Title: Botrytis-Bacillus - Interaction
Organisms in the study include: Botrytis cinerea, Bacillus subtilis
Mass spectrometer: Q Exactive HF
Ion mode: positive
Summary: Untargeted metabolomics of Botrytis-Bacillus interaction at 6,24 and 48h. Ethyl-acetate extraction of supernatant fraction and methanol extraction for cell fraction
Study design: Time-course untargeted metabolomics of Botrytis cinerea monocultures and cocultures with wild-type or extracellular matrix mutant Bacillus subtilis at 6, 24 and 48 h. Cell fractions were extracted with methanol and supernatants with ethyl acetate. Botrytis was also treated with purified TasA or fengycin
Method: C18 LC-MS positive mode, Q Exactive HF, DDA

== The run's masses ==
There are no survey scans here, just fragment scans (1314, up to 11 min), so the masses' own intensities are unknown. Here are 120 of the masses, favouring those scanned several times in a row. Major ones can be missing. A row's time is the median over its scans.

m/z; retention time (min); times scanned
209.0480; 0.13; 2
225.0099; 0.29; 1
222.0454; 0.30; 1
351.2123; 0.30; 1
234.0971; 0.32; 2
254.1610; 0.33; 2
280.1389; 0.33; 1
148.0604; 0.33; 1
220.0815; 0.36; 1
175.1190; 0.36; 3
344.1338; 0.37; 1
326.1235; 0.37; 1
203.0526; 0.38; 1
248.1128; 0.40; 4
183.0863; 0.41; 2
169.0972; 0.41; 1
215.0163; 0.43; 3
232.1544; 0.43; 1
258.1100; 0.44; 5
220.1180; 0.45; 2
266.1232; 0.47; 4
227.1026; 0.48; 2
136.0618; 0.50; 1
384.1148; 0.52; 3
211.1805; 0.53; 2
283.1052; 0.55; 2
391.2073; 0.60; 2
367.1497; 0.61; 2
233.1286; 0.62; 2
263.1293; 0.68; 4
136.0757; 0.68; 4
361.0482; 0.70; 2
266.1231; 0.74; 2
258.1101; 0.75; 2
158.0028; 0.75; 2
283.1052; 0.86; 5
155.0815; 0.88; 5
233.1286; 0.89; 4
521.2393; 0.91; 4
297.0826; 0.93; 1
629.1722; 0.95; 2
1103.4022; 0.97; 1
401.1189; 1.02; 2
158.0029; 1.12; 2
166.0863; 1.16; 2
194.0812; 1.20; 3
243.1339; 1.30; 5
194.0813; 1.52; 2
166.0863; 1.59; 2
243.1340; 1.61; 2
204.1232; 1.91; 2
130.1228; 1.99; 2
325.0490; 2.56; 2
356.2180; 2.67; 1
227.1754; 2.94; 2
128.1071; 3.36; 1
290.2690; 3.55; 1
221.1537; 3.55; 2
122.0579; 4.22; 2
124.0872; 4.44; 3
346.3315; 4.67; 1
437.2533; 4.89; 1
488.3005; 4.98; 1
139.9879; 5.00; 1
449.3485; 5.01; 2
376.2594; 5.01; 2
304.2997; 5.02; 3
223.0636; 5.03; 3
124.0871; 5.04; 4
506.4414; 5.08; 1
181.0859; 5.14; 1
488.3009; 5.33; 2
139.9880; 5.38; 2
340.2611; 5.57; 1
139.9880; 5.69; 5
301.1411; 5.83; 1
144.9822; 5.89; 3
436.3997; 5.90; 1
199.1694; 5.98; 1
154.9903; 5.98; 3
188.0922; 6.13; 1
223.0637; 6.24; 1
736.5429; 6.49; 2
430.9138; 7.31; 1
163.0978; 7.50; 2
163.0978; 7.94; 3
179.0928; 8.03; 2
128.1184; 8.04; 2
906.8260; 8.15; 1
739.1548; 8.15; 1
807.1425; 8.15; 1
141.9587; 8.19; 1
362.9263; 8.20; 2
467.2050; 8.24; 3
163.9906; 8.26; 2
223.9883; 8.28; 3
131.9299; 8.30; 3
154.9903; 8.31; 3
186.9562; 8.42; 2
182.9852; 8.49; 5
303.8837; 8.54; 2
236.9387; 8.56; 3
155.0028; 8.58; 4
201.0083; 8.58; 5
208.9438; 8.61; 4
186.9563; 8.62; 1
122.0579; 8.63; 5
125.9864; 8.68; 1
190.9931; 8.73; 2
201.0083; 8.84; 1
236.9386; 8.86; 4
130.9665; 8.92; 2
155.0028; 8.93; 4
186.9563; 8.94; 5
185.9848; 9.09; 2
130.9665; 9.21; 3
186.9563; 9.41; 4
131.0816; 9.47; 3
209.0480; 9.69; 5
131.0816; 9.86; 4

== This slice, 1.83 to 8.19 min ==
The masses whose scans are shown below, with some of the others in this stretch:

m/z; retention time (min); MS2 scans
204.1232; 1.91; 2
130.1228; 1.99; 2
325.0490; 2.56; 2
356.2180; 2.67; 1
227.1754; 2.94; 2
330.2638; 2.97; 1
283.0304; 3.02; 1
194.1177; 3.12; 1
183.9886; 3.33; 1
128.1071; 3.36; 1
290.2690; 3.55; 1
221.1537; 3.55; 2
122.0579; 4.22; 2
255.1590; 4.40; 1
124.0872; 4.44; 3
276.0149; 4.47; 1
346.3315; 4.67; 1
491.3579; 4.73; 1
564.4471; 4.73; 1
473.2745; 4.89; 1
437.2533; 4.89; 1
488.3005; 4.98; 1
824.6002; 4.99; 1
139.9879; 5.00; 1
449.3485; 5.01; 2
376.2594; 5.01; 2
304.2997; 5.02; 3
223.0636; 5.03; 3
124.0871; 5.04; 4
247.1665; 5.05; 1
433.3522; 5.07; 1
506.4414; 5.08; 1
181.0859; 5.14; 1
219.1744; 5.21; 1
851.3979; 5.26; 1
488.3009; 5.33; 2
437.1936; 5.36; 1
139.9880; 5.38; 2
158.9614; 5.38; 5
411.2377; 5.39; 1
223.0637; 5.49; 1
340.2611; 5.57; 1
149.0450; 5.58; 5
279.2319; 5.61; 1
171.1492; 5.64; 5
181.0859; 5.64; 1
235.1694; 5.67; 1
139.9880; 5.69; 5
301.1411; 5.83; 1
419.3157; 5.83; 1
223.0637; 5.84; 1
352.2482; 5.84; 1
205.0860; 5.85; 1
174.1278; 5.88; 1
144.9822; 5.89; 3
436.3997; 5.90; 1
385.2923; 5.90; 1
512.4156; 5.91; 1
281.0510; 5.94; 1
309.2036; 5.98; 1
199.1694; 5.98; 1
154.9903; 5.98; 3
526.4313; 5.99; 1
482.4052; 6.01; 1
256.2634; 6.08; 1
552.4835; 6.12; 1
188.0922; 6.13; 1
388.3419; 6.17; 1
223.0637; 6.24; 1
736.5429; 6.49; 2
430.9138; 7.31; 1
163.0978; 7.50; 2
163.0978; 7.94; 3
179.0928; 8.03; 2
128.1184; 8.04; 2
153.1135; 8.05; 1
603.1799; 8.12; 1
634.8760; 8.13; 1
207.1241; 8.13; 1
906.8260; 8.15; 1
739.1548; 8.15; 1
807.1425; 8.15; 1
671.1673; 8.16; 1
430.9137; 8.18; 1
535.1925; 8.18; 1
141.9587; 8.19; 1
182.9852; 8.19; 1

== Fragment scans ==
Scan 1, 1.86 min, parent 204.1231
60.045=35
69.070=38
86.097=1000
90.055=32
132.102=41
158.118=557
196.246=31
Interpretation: Ion formula C9H18NO4+; adduct and structure open. Estimated probability 1.00.
Peak assignments:
158.118: C8H16NO2+ (loss of CH2O2)
132.102: C6H14NO2+ (loss of C3H4O2)
86.097: C5H12N+

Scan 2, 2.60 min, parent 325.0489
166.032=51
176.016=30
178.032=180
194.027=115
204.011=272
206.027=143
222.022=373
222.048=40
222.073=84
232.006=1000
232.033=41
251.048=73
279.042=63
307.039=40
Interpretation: C13H13N2O6S+; most likely C13H12N2O6S as [M+H]+. No structure assigned. Estimated probability 0.96. Likely class: Carboxylic acids and derivatives.
Peak assignments:
232.006: C11H6NO3S+ (loss of C2H7NO3)
222.022: C10H8NO3S+
206.027: C10H8NO2S+
204.011: C10H6NO2S+
194.027: C9H8NO2S+
178.032: C9H8NOS+
166.032: C8H8NOS+

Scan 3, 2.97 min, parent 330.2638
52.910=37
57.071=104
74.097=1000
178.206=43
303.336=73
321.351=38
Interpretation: Ion formula C18H36NO4+; adduct and structure open. Estimated probability 0.96.
Peak assignments:
74.097: C4H12N+
57.071: C4H9+

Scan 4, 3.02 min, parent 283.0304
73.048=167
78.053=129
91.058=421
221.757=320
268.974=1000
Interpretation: Likely inorganic or metal-containing ion. A better scan would help confirm this. Estimated probability 0.78.

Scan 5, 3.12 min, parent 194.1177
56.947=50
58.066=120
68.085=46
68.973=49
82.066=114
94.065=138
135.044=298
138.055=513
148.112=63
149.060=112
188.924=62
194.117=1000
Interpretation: C11H16NO2+; most likely C11H15NO2 as [M+H]+. No structure assigned. Estimated probability 0.87.
Peak assignments:
194.117: C11H16NO2+ precursor
149.060: C9H9O2+ (loss of C2H7N)
148.112: C10H14N+ (loss of CH2O2)
138.055: C7H8NO2+ (loss of C4H8)
135.044: C8H7O2+ (loss of C3H9N)
94.065: C6H8N+
82.066: C5H8N+
58.066: C3H8N+

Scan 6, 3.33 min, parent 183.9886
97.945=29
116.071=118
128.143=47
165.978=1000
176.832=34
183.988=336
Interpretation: C7H6NOS2+; most likely C7H5NOS2 as [M+H]+. No structure assigned. Estimated probability 0.73.
Peak assignments:
183.988: C7H6NOS2+ precursor
165.978: C7H4NS2+ (loss of H2O)

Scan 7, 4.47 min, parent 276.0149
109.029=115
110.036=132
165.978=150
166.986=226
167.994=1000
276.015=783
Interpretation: Ion formula probably C13H10NO2S2+. Estimated probability 0.58. Likely class: Benzothiazoles.
Candidates for C13H9NO2S2 [M+H]+, with the chance of each:
2-(1,3-benzothiazol-2-ylsulfanyl)benzene-1,4-diol, Oc1ccc(O)c(Sc2nc3ccccc3s2)c1, p=0.25
something else, p=0.75
Peak assignments:
276.015: C13H10NO2S2+ precursor
167.994: C7H6NS2+
166.986: C7H5NS2+•
165.978: C7H4NS2+
110.036: C6H6O2+•
109.029: C6H5O2+

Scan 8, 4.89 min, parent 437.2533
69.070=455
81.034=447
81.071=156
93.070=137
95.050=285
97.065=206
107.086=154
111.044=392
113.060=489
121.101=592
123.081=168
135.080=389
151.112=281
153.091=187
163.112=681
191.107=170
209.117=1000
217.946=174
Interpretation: Ion formula C24H37O7+; adduct and structure open. Estimated probability 0.91.
Peak assignments:
209.117: C12H17O3+
191.107: C12H15O2+
163.112: C11H15O+
153.091: C9H13O2+
151.112: C10H15O+
135.080: C9H11O+
123.081: C8H11O+
121.101: C9H13+
113.060: C6H9O2+
111.044: C6H7O2+
107.086: C8H11+
97.065: C6H9O+
95.050: C6H7O+
93.070: C7H9+
81.071: C6H9+
81.034: C5H5O+
69.070: C5H9+

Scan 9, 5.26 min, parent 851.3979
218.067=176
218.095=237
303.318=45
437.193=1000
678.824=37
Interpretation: Ion formula probably C48H60NaO12+. Another ion of the same compound would help confirm this. Estimated probability 0.63.
Peak assignments:
437.193: C24H30NaO6+
218.095: C13H14O3+•

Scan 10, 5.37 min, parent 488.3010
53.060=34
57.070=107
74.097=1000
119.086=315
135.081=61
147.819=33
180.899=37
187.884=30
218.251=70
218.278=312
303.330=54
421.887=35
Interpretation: Ion formula probably C28H42NO6+. A better scan would help confirm this. Estimated probability 0.70.
Peak assignments:
135.081: C9H11O+
119.086: C9H11+
74.097: C4H12N+
57.070: C4H9+

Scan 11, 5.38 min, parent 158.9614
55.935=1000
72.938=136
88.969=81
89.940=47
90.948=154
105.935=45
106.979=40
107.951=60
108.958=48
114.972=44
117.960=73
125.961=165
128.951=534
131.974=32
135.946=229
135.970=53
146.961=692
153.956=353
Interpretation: Likely salt cluster ion. Estimated probability 0.80.

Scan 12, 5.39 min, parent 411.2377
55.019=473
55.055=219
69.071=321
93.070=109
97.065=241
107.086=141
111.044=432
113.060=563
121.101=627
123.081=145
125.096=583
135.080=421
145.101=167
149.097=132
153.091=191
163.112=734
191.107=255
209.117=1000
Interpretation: C22H35O7+; most likely C22H34O7 as [M+H]+. No structure assigned. Estimated probability 0.94.
Peak assignments:
209.117: C12H17O3+
191.107: C12H15O2+
163.112: C11H15O+
153.091: C9H13O2+
149.097: C10H13O+
145.101: C11H13+
135.080: C9H11O+
125.096: C8H13O+
123.081: C8H11O+
121.101: C9H13+
113.060: C6H9O2+
111.044: C6H7O2+
107.086: C8H11+
97.065: C6H9O+
93.070: C7H9+
69.071: C5H9+
55.055: C4H7+
55.019: C3H3O+

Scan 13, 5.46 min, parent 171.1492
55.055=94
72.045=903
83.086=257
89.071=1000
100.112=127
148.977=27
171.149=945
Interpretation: C9H19N2O+; most likely C9H18N2O as [M+H]+. No structure assigned. Estimated probability 0.90.
Candidates for C9H18N2O [M+H]+, with the chance of each:
3-Cyclohexyl-1,1-dimethylurea, CN(C)C(=O)NC1CCCCC1, p=0.28
something else, p=0.72
Peak assignments:
171.149: C9H19N2O+ precursor
100.112: C6H14N+ (loss of C3H5NO)
89.071: C3H9N2O+ (loss of C6H10)
83.086: C6H11+ (loss of C3H8N2O)
72.045: C3H6NO+ (loss of C6H13N)
55.055: C4H7+

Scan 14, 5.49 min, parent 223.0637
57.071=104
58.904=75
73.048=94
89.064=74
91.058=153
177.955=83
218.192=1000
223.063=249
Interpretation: Likely metal adduct ion. A better scan would help confirm this. Estimated probability 0.82.

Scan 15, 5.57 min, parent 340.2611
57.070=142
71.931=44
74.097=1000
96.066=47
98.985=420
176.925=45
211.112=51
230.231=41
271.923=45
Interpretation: Low-mass fragments fit 74.097 C4H12N+, 57.070 C4H9+.

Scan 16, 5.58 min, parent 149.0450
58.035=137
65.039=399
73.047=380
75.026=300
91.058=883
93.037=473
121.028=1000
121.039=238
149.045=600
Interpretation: Low-mass fragments fit 121.028 C7H5O2+.

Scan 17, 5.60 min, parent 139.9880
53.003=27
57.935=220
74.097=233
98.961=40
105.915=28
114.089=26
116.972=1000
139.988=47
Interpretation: Likely inorganic or metal-containing ion. A better scan would help confirm this. Estimated probability 0.78.

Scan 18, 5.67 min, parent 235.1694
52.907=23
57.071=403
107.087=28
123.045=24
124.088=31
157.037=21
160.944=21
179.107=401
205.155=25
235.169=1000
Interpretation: [M+H]+ of C15H22O2, probably 3,5-Ditert-butyl-4-hydroxybenzaldehyde, CC(C)(C)c1cc(C=O)cc(C(C)(C)C)c1O. Estimated probability 0.88.
Candidates for C15H22O2 [M+H]+, with the chance of each:
3,5-Ditert-butyl-4-hydroxybenzaldehyde, CC(C)(C)c1cc(C=O)cc(C(C)(C)C)c1O, p=0.88
3,5-Di-tert-butylsalicylaldehyde, CC(C)(C)c1cc(C=O)c(O)c(C(C)(C)C)c1, p=0.06
something else, p=0.06
Peak assignments:
235.169: C15H23O2+ precursor
179.107: C11H15O2+ (piece *c1cc(C=O)cc(C(C)(C)C)c1O)
123.045: C7H7O2+
57.071: C4H9+ (piece *C(C)(C)C)

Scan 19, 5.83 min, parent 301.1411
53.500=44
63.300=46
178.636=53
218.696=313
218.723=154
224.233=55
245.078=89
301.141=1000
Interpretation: Ion formula probably C16H22NaO4+. A better scan would help confirm this.

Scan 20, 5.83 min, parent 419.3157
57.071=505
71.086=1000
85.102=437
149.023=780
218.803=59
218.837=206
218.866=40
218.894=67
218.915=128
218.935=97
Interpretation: C26H43O4+; most likely C26H42O4 as [M+H]+. No structure assigned. Estimated probability 0.96. Likely class: Benzene and substituted derivatives.
Peak assignments:
149.023: C8H5O3+
85.102: C6H13+
71.086: C5H11+
57.071: C4H9+

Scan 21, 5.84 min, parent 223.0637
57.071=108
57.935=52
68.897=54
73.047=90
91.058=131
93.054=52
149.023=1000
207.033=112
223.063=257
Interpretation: Likely calcium adduct ion: CaC10H15O3+. Estimated probability 0.57.

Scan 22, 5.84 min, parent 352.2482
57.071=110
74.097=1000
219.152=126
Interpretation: Ion formula C20H34NO4+; adduct and structure open. Estimated probability 0.96.
Peak assignments:
74.097: C4H12N+
57.071: C4H9+

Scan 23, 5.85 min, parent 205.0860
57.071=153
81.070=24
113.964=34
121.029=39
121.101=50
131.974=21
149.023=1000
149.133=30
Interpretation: Ion formula C12H13O3+; adduct and structure open. Estimated probability 1.00. Likely class: Benzene and substituted derivatives.
Peak assignments:
149.023: C8H5O3+ (loss of C4H8)
121.101: C9H13+ (loss of C3O3)
57.071: C4H9+

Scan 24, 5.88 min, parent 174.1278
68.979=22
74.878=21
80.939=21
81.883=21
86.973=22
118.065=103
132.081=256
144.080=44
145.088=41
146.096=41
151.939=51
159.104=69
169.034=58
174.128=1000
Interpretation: [M+H]+ of C12H15N, probably 2,2,4-Trimethyl-1,2-dihydroquinoline, CC1=CC(C)(C)Nc2ccccc21. Estimated probability 0.83.
Candidates for C12H15N [M+H]+, with the chance of each:
2,2,4-Trimethyl-1,2-dihydroquinoline, CC1=CC(C)(C)Nc2ccccc21, p=0.83
something else, p=0.17
Peak assignments:
174.128: C12H16N+ precursor
159.104: C11H13N+•
146.096: C10H12N+ (loss of C2H4)
145.088: C10H11N+•
144.080: C10H10N+ (loss of C2H6)
132.081: C9H10N+ (loss of C3H6)
118.065: C8H8N+ (loss of C4H8)

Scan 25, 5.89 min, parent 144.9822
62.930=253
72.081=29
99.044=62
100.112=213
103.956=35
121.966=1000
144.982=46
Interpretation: Likely inorganic or metal-containing ion. Estimated probability 0.80.

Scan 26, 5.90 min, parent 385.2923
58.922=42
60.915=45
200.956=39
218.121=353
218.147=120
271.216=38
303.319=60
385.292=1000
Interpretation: Ion formula C20H42NaO5+; adduct and structure open. Another ion of the same compound would help confirm this.

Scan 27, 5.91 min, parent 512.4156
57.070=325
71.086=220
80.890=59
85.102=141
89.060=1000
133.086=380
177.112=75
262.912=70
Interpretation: Tentatively Dodecylheptaglycol, CCCCCCCCCCCCOCCOCCOCCOCCOCCOCCOCCO or a related isomer (C26H54O8, [M+NH4]+). Estimated probability 0.52. Likely class: Organooxygen compounds.
Peak assignments:
177.112: C8H17O4+
133.086: C6H13O3+
89.060: C4H9O2+
85.102: C6H13+
71.086: C5H11+
57.070: C4H9+

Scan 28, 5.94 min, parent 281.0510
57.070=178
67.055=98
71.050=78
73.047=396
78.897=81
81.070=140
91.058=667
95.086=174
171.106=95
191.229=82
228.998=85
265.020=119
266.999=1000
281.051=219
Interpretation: Likely siloxane background ion. Estimated probability 0.95.

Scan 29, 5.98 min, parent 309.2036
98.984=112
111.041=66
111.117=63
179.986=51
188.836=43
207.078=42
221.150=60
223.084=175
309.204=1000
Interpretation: Ion formula probably C16H30NaO4+.

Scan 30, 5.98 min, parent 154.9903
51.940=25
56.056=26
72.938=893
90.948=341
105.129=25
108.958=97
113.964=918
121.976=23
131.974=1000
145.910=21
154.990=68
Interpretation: Likely inorganic or metal-containing ion. Estimated probability 0.80.

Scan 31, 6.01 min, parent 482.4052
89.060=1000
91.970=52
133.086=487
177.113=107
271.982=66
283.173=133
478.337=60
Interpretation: C25H56NO7+; most likely C25H52O7 as [M+NH4]+. No structure assigned. Estimated probability 0.92.
Candidates for C25H52O7 [M+NH4]+, with the chance of each:
CCCCCCCCCCCCCOCCOCCOCCOCCOCCOCCO, p=0.28
CCCCCCCCCCCC(C)OCCOCCOCCOCCOCCOCCO (in silico), p=0.06
something else, p=0.66

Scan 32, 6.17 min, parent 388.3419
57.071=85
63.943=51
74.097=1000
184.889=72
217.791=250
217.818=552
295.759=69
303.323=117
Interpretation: Ion formula probably C22H46NO4+. Another ion of the same compound would help confirm this. Estimated probability 0.84.
Peak assignments:
74.097: C4H12N+
57.071: C4H9+

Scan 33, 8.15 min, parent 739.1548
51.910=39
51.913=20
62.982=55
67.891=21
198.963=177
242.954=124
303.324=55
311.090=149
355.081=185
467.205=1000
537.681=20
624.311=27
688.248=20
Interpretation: Candidate ion formulas, none certain: C22H36N4O22P+, score 0.44.

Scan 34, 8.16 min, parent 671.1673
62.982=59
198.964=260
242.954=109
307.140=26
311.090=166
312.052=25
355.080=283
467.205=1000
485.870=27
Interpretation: Candidate ion formulas, none certain: C22H37N2NaO18P+, score 0.15.

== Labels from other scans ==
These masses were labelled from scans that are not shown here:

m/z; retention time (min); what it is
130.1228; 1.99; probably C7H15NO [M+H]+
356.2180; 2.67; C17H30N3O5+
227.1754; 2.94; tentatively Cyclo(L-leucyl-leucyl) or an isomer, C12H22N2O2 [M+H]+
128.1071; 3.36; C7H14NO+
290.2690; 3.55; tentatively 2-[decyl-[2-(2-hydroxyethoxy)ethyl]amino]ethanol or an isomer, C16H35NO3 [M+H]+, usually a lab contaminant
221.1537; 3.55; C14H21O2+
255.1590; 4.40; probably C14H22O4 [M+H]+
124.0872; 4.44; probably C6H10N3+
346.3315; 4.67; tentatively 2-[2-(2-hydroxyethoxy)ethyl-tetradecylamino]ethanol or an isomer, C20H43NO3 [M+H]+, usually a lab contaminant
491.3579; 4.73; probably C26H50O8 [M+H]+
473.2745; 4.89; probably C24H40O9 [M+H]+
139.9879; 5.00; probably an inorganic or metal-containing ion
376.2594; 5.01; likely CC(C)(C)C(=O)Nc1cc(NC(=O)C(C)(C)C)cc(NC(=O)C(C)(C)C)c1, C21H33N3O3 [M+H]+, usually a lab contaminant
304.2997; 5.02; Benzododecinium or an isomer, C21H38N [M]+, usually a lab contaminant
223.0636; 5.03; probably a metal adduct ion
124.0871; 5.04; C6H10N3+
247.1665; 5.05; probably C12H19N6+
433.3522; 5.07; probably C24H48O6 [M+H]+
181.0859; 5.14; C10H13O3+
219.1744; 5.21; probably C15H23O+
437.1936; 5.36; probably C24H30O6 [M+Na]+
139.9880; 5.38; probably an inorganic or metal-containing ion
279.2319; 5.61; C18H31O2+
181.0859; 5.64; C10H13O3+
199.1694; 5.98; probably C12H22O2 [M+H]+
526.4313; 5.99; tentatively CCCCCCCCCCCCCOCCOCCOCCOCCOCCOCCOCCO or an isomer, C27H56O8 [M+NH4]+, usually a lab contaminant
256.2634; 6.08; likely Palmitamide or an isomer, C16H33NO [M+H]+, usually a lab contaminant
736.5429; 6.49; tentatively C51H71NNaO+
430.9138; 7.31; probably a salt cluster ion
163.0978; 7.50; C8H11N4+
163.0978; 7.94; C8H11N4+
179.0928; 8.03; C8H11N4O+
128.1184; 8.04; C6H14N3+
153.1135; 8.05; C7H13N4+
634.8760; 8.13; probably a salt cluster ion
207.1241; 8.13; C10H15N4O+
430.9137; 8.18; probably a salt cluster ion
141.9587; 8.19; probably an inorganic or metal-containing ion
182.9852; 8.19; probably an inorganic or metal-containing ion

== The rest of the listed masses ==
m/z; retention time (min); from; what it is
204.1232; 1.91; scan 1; C9H18NO4+
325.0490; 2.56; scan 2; probably C13H12N2O6S [M+H]+
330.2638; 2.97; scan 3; C18H36NO4+
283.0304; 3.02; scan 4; probably an inorganic or metal-containing ion
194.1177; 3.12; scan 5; probably C11H15NO2 [M+H]+
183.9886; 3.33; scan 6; probably C7H5NOS2 [M+H]+
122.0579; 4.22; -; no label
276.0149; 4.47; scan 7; tentatively C13H10NO2S2+
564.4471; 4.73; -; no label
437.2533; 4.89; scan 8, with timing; probably [M+H-2H2O]+ of the molecule that gives 473.2745 (C24H40O9)
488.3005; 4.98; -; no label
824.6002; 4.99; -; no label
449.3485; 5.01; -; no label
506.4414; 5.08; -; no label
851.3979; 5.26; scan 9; tentatively C48H60NaO12+
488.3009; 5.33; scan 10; tentatively C28H42NO6+
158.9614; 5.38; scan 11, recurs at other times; probably a salt cluster ion (perhaps background, or a peak's tail)
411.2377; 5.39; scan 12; probably C22H34O7 [M+H]+
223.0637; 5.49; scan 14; probably a metal adduct ion
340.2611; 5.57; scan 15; no label
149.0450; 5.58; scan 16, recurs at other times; no label (perhaps background, or a peak's tail)
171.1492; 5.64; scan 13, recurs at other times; probably C9H18N2O [M+H]+ (perhaps background, or a peak's tail)
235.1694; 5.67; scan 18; likely 3,5-Ditert-butyl-4-hydroxybenzaldehyde, C15H22O2 [M+H]+, usually a lab contaminant
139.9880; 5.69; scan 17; probably an inorganic or metal-containing ion
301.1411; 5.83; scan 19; tentatively C16H22NaO4+
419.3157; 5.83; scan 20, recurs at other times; probably C26H42O4 [M+H]+ (perhaps background, or a peak's tail)
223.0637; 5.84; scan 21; probably a calcium adduct ion
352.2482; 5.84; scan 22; C20H34NO4+
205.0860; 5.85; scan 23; C12H13O3+
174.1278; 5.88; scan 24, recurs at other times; likely 2,2,4-Trimethyl-1,2-dihydroquinoline, C12H15N [M+H]+, usually a lab contaminant (perhaps background, or a peak's tail)
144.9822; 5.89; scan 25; probably an inorganic or metal-containing ion
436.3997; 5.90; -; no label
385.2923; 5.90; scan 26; probably C20H42NaO5+
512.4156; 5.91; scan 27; tentatively Dodecylheptaglycol or an isomer, C26H54O8 [M+NH4]+, usually a lab contaminant
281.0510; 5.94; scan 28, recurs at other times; probably a siloxane background ion (perhaps background, or a peak's tail)
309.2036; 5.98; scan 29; tentatively C16H30NaO4+
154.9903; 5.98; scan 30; probably an inorganic or metal-containing ion
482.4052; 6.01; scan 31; probably C25H52O7 [M+NH4]+
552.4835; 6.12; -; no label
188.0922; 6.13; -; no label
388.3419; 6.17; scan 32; tentatively C22H46NO4+
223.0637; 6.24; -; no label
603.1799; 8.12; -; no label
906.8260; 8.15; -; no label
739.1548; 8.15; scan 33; no label
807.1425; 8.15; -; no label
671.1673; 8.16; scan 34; no label
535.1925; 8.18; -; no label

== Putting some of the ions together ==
- At 4.89 min, 2 masses probably come from one molecule, C24H40O9: 473.2745 [M+H]+ and 437.2533 [M+H-2H2O]+.